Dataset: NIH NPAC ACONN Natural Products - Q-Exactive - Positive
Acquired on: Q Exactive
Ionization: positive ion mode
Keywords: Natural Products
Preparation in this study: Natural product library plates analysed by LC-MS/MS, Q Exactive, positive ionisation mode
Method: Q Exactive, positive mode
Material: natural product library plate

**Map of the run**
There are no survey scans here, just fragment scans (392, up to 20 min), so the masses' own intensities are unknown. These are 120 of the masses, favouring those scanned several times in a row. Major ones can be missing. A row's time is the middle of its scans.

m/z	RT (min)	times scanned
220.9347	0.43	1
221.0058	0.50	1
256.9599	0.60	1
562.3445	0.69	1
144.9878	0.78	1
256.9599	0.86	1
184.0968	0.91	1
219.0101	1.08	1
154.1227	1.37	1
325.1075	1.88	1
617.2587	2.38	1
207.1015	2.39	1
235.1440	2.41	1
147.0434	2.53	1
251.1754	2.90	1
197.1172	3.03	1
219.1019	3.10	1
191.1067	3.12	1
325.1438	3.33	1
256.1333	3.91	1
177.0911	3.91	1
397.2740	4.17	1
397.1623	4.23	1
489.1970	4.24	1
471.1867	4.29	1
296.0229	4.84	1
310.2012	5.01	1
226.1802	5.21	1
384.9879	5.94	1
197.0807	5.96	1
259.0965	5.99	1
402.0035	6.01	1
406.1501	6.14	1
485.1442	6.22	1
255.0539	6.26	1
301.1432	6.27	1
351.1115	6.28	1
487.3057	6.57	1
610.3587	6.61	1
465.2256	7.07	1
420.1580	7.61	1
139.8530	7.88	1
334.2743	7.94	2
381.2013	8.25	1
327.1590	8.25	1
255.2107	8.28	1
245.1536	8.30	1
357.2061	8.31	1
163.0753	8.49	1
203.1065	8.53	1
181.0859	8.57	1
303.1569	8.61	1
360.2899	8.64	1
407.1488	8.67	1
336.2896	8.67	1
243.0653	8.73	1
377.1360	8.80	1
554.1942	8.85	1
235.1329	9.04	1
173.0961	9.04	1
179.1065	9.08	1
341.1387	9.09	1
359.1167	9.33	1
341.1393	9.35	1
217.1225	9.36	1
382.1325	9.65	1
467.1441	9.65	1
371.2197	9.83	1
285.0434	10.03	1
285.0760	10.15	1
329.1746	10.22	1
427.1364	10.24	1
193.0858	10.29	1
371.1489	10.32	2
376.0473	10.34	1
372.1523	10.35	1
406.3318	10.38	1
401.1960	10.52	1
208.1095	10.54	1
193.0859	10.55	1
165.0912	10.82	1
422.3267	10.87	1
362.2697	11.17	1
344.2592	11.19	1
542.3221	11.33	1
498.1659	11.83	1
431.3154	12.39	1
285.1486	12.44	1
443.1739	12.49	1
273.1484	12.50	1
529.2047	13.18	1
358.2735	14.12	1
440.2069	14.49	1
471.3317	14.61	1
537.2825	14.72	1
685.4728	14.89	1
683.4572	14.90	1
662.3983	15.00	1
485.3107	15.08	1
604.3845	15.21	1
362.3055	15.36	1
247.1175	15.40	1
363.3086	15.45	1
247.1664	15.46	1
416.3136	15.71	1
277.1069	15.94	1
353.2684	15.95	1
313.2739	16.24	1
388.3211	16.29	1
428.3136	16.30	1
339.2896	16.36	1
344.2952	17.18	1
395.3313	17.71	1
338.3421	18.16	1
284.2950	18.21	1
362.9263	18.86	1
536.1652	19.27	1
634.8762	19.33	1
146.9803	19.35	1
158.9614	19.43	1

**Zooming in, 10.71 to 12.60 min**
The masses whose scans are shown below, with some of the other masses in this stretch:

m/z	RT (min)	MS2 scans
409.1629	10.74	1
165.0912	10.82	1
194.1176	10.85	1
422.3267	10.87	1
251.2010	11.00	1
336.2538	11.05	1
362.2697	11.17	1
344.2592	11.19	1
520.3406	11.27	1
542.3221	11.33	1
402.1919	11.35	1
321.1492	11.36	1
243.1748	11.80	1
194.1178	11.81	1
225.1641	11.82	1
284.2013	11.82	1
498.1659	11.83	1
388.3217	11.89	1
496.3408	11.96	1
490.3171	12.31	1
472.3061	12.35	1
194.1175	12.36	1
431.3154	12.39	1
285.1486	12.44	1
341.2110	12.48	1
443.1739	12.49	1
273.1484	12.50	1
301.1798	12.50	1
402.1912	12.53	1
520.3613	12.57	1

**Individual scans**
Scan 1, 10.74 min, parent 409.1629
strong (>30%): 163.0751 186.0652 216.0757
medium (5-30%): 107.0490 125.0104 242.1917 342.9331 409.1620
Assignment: Low-mass fragments fit 107.0490 C7H7O+. Ranked ion formulas (unconfirmed): C17H30O9P+ 0.40.

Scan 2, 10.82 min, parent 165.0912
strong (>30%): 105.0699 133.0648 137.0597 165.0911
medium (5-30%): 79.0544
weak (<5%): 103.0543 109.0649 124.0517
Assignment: Assigned product ions: 137.0597 C8H9O2+, 133.0648 C9H9O+, 105.0699 C8H9+. Putatively Isoeugenol (C10H12O2, [M+H]+): CC=Cc1ccc(O)c(OC)c1

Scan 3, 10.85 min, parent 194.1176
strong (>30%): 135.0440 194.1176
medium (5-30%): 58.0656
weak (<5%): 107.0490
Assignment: Mass differences fit C3H9N to 135.0440. Tentatively (4-carboxyphenyl)methyl-trimethylazanium, C[N+](C)(C)Cc1ccc(C(=O)O)cc1 (C11H16NO2, [M]+).
Candidates for C11H16NO2 [M]+, with the chance of each:
- (4-carboxyphenyl)methyl-trimethylazanium, C[N+](C)(C)Cc1ccc(C(=O)O)cc1: 0.58
- (3-carboxyphenyl)methyl-trimethylazanium, C[N+](C)(C)Cc1cccc(C(=O)O)c1: 0.06
- other: 0.36

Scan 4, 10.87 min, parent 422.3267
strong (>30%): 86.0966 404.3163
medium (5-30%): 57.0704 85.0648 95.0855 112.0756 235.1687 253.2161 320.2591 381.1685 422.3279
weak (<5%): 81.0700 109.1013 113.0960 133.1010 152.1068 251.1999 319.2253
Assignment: Peaks explained: 404.3163 C25H42NO3+, 86.0966 C5H12N+, 85.0648 C5H9O+, 57.0704 C4H9+. Composition C25H44NO4+; not identified further.

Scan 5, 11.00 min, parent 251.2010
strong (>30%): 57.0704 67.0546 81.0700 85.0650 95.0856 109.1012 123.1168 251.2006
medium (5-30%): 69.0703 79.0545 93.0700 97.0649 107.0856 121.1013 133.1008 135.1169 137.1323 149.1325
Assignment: Peaks explained: 109.1012 C8H13+, 95.0856 C7H11+, 81.0700 C6H9+, 67.0546 C5H7+. Composition C16H27O2+; not identified further.

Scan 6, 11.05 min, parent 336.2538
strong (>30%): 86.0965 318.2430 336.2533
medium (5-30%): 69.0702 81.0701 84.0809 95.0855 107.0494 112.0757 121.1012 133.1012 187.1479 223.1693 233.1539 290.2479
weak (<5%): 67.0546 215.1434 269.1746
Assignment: Peaks explained: 318.2430 C20H32NO2+, 290.2479 C19H32NO+, 95.0855 C7H11+, 86.0965 C5H12N+. Composition C20H34NO3+; not identified further.

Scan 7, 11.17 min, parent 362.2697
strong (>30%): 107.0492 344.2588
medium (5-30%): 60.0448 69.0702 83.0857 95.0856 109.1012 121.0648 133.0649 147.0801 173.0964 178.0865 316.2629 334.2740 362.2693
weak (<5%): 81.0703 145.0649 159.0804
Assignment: Fragment formulas: 344.2588 C22H34NO2+, 334.2740 C21H36NO2+, 107.0492 C7H7O+. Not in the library, but it fragments like 4-[(E)-3-Hydroxy-8,10-dimethyl-2-(methylamino)dodec-6-enyl]phenol (CCC(C)CC(C)C=CCCC(O)C(Cc1ccc(O)cc1)NC) offset by +27.9949 = +CO. 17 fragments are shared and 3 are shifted. Formula C22H35NO3, [M+H]+. Treat the relationship as a lead only.

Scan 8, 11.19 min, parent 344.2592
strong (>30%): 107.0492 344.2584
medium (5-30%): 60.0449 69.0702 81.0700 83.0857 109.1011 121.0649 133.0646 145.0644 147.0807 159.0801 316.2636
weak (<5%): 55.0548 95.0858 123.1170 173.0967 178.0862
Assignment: Comes out with scan 7, and together they fit one molecule, C22H35NO3, as [M+H]+ there and [M+H-H2O]+ here. That would make the ion C22H34NO2+.

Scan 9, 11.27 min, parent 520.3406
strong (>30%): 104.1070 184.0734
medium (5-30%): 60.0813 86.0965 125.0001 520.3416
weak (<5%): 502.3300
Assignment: Lipid: LPC 18:2 (C26H50NO7P, [M+H]+). The chain is known only by its carbons and double bonds.

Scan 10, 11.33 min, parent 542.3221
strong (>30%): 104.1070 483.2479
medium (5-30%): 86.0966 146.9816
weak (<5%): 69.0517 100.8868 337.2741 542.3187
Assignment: Comes out with scan 9, and together they fit one molecule, C26H50NO7P, as [M+H]+ there and [M+Na]+ here. That would make the ion C26H50NNaO7P+.

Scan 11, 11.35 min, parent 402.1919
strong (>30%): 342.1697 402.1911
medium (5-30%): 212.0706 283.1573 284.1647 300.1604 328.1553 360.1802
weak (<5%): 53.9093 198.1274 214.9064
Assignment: Mass differences fit C2H2O to 360.1802, C2H4O2 to 342.1697. Assigned ions: 342.1697 C20H24NO4+, 284.1647 C18H22NO2+, 212.0706 C13H10NO2+. Best ion formula, uncertain: C22H28NO6+.
Candidates for C22H27NO6 [M+H]+, with the chance of each:
- CCC(C)C=C(C)C=Cc1cc2c(cn1)C(=O)C(C)(OC(C)=O)C2(O)C(=O)OC: 0.11
- CCC(C)C=C(C)C=Cc1cc2c(cn1)C(=O)C(C)(O)C2(OC(C)=O)C(=O)OC (in silico): 0.03
- COc1ccc2c3c1OC1C(OC(C)=O)CCC4(OC(C)=O)C(C2)N(C)CCC314: 0.03
- other: 0.83

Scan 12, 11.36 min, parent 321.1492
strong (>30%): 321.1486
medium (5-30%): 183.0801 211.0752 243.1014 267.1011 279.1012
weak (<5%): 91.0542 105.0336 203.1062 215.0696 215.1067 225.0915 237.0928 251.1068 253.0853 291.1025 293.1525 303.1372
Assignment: Fragments: 267.1011 C17H15O3+, 243.1014 C15H15O3+, 211.0752 C14H11O2+. Composition C21H21O3+; not identified further.

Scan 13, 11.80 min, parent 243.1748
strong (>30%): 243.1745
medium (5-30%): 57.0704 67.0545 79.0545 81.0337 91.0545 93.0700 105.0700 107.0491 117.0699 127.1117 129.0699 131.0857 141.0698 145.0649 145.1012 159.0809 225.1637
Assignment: Peaks explained: 131.0857 C10H11+, 91.0545 C7H7+, 81.0337 C5H5O+, 57.0704 C4H9+. Composition C17H23O+; not identified further.

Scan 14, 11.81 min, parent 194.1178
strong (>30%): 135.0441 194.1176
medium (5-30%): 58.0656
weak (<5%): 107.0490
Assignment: Mass differences fit C3H9N to 135.0441. Peaks explained: 135.0441 C8H7O2+, 107.0490 C7H7O+, 58.0656 C3H8N+. Tentatively (4-carboxyphenyl)methyl-trimethylazanium, C[N+](C)(C)Cc1ccc(C(=O)O)cc1 (C11H16NO2, [M]+).
Candidates for C11H16NO2 [M]+, with the chance of each:
- (4-carboxyphenyl)methyl-trimethylazanium, C[N+](C)(C)Cc1ccc(C(=O)O)cc1: 0.58
- (3-carboxyphenyl)methyl-trimethylazanium, C[N+](C)(C)Cc1cccc(C(=O)O)c1: 0.06
- other: 0.36

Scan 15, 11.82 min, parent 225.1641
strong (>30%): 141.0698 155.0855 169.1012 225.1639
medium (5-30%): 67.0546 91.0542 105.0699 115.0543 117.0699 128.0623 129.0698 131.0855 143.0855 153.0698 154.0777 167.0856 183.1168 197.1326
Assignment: Peaks explained: 169.1012 C13H13+, 155.0855 C12H11+, 141.0698 C11H9+, 129.0698 C10H9+. Composition C17H21+; not identified further.

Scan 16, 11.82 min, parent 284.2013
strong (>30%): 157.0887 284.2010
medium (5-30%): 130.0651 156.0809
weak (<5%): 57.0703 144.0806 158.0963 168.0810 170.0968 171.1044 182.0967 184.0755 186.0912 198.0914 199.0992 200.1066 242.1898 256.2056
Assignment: Assigned ions: 256.2056 C18H26N+, 242.1898 C17H24N+, 182.0967 C13H12N+, 158.0963 C11H12N+, 156.0809 C11H10N+, 130.0651 C9H8N+. Composition C19H26NO+; not identified further.

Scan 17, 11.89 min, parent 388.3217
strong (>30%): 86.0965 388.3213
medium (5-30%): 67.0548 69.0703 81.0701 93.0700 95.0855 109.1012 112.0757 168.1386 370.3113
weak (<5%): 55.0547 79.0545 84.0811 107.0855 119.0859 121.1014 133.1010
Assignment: Peaks explained: 112.0757 C6H10NO+, 86.0965 C5H12N+. Composition C25H42NO2+; not identified further.

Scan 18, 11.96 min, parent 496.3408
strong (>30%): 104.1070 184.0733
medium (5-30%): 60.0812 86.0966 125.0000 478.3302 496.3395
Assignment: Lipid: LPC 16:0 (C24H50NO7P, [M+H]+). The spectrum gives chain length, not branching or attachment site.

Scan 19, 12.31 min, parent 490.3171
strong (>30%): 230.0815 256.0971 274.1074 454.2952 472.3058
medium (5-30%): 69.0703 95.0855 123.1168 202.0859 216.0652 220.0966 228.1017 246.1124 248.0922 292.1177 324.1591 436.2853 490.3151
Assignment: Level 3: C28H43NO6 | [M+H]+ | CCC(C)CC(C)C=C(C)C1OC(c2c(O)c(C3(O)CCC(=O)CC3O)cn(C)c2=O)CCC1C or isomer

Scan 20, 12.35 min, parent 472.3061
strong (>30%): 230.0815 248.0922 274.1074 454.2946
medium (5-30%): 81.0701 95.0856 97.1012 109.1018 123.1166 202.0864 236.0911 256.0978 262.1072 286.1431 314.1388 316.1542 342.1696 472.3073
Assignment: Elutes with scan 19, and together they fit one molecule, C28H43NO6, as [M+H]+ there and [M+H-H2O]+ here. The ion is then C28H42NO5+.

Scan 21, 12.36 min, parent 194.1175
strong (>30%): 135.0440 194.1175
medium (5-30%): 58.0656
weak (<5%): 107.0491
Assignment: Mass differences fit C3H9N to 135.0440. Fragment formulas: 135.0440 C8H7O2+, 58.0656 C3H8N+. Tentatively (4-carboxyphenyl)methyl-trimethylazanium, C[N+](C)(C)Cc1ccc(C(=O)O)cc1 (C11H16NO2, [M]+).
Candidates for C11H16NO2 [M]+, with the chance of each:
- (4-carboxyphenyl)methyl-trimethylazanium, C[N+](C)(C)Cc1ccc(C(=O)O)cc1: 0.58
- (3-carboxyphenyl)methyl-trimethylazanium, C[N+](C)(C)Cc1cccc(C(=O)O)c1: 0.06
- other: 0.36

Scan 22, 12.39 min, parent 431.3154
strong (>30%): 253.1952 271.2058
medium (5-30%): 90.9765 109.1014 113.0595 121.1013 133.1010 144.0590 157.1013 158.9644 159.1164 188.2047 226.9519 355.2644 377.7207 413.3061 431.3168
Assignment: Composition C27H43O4+; not identified further.

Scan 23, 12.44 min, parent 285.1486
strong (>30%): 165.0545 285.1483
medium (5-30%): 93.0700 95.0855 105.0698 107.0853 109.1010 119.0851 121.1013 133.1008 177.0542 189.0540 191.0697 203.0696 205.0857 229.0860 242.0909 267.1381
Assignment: Assigned product ions: 229.0860 C14H13O3+, 165.0545 C9H9O3+, 109.1010 C8H13+, 107.0853 C8H11+. Composition C18H21O3+; not identified further.

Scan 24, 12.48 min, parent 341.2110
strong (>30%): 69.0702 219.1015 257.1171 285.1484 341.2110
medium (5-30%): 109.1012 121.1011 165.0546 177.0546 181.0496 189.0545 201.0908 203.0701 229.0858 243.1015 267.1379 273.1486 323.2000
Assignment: Assigned ions: 285.1484 C18H21O3+, 257.1171 C16H17O3+, 219.1015 C13H15O3+. Composition C22H29O3+; not identified further.

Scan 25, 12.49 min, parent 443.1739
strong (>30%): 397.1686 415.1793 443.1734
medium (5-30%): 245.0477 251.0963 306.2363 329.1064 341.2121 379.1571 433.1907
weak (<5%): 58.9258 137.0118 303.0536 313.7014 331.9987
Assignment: Mass differences fit CO to 415.1793, CH2O2 to 397.1686, CH2O2 + H2O to 379.1571.

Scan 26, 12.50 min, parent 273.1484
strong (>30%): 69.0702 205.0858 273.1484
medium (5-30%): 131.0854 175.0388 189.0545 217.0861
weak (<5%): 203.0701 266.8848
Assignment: Assigned product ions: 217.0861 C13H13O3+, 205.0858 C12H13O3+, 189.0545 C11H9O3+, 175.0388 C10H7O3+, 131.0854 C10H11+, 69.0702 C5H9+. Composition C17H21O3+; not identified further.

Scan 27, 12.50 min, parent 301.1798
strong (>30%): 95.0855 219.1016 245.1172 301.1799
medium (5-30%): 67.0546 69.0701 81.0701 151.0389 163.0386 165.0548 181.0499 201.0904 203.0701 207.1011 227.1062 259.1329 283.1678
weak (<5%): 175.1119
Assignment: Composition C19H25O3+; not identified further.

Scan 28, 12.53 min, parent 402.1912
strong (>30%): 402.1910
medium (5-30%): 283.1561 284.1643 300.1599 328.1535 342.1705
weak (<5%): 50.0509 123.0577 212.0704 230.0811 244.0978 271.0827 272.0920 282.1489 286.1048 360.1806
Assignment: Assigned product ions: 342.1705 C20H24NO4+, 328.1535 C19H22NO4+, 300.1599 C18H22NO3+, 284.1643 C18H22NO2+. Best ion formula, uncertain: C22H28NO6+.

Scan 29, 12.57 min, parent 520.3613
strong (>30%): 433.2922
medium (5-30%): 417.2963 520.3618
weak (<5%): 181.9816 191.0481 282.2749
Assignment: Fragments: 433.2922 C24H42NaO5+, 417.2963 C24H42NaO4+. Best ion formula, uncertain: C28H51NNaO6+.

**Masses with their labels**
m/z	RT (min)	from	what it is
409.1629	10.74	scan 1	unknown
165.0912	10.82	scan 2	putatively Isoeugenol, C10H12O2 [M+H]+
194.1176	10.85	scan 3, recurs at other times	tentatively (4-carboxyphenyl)methyl-trimethylazanium, C11H16NO2 [M]+, usually a lab contaminant (perhaps background, or a peak's tail)
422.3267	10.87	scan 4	C25H44NO4+
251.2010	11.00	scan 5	C16H27O2+
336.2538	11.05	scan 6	C20H34NO3+
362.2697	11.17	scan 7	probably C22H35NO3 [M+H]+
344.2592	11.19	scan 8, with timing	probably [M+H-H2O]+ of the molecule that gives 362.2697 (C22H35NO3)
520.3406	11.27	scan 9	LPC 18:2, C26H50NO7P [M+H]+
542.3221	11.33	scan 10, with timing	probably [M+Na]+ of the molecule that gives 520.3406 (LPC 18:2)
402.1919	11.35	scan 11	tentatively C22H28NO6+
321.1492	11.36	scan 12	C21H21O3+
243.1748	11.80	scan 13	C17H23O+
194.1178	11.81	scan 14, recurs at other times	tentatively (4-carboxyphenyl)methyl-trimethylazanium, C11H16NO2 [M]+, usually a lab contaminant (perhaps background, or a peak's tail)
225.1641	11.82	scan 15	C17H21+
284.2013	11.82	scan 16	C19H26NO+
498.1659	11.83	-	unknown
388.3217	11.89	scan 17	C25H42NO2+
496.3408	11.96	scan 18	LPC 16:0, C24H50NO7P [M+H]+
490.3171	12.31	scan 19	tentatively CCC(C)CC(C)C=C(C)C1OC(c2c(O)c(C3(O)CCC(=O)CC3O)cn(C)c2=O)CCC1C or an isomer, C28H43NO6 [M+H]+
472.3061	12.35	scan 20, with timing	probably [M+H-H2O]+ of the molecule that gives 490.3171 (C28H43NO6)
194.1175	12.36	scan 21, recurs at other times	tentatively (4-carboxyphenyl)methyl-trimethylazanium, C11H16NO2 [M]+, usually a lab contaminant (perhaps background, or a peak's tail)
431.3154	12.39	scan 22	C27H43O4+
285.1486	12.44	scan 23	C18H21O3+
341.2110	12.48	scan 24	C22H29O3+
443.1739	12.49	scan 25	unknown
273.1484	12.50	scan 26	C17H21O3+
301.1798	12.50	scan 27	C19H25O3+
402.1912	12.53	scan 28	tentatively C22H28NO6+
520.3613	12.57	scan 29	tentatively C28H51NNaO6+

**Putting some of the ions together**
- At 11.17 min, 2 masses probably come from one molecule, C22H35NO3: 362.2697 [M+H]+ and 344.2592 [M+H-H2O]+.
- At 11.27 min, 2 masses probably come from one molecule, LPC 18:2 (C26H50NO7P): 520.3406 [M+H]+ and 542.3221 [M+Na]+.
- At 12.31 min, 2 masses probably come from one molecule, tentatively CCC(C)CC(C)C=C(C)C1OC(c2c(O)c(C3(O)CCC(=O)CC3O)cn(C)c2=O)CCC1C or an isomer (C28H43NO6): 490.3171 [M+H]+ and 472.3061 [M+H-H2O]+.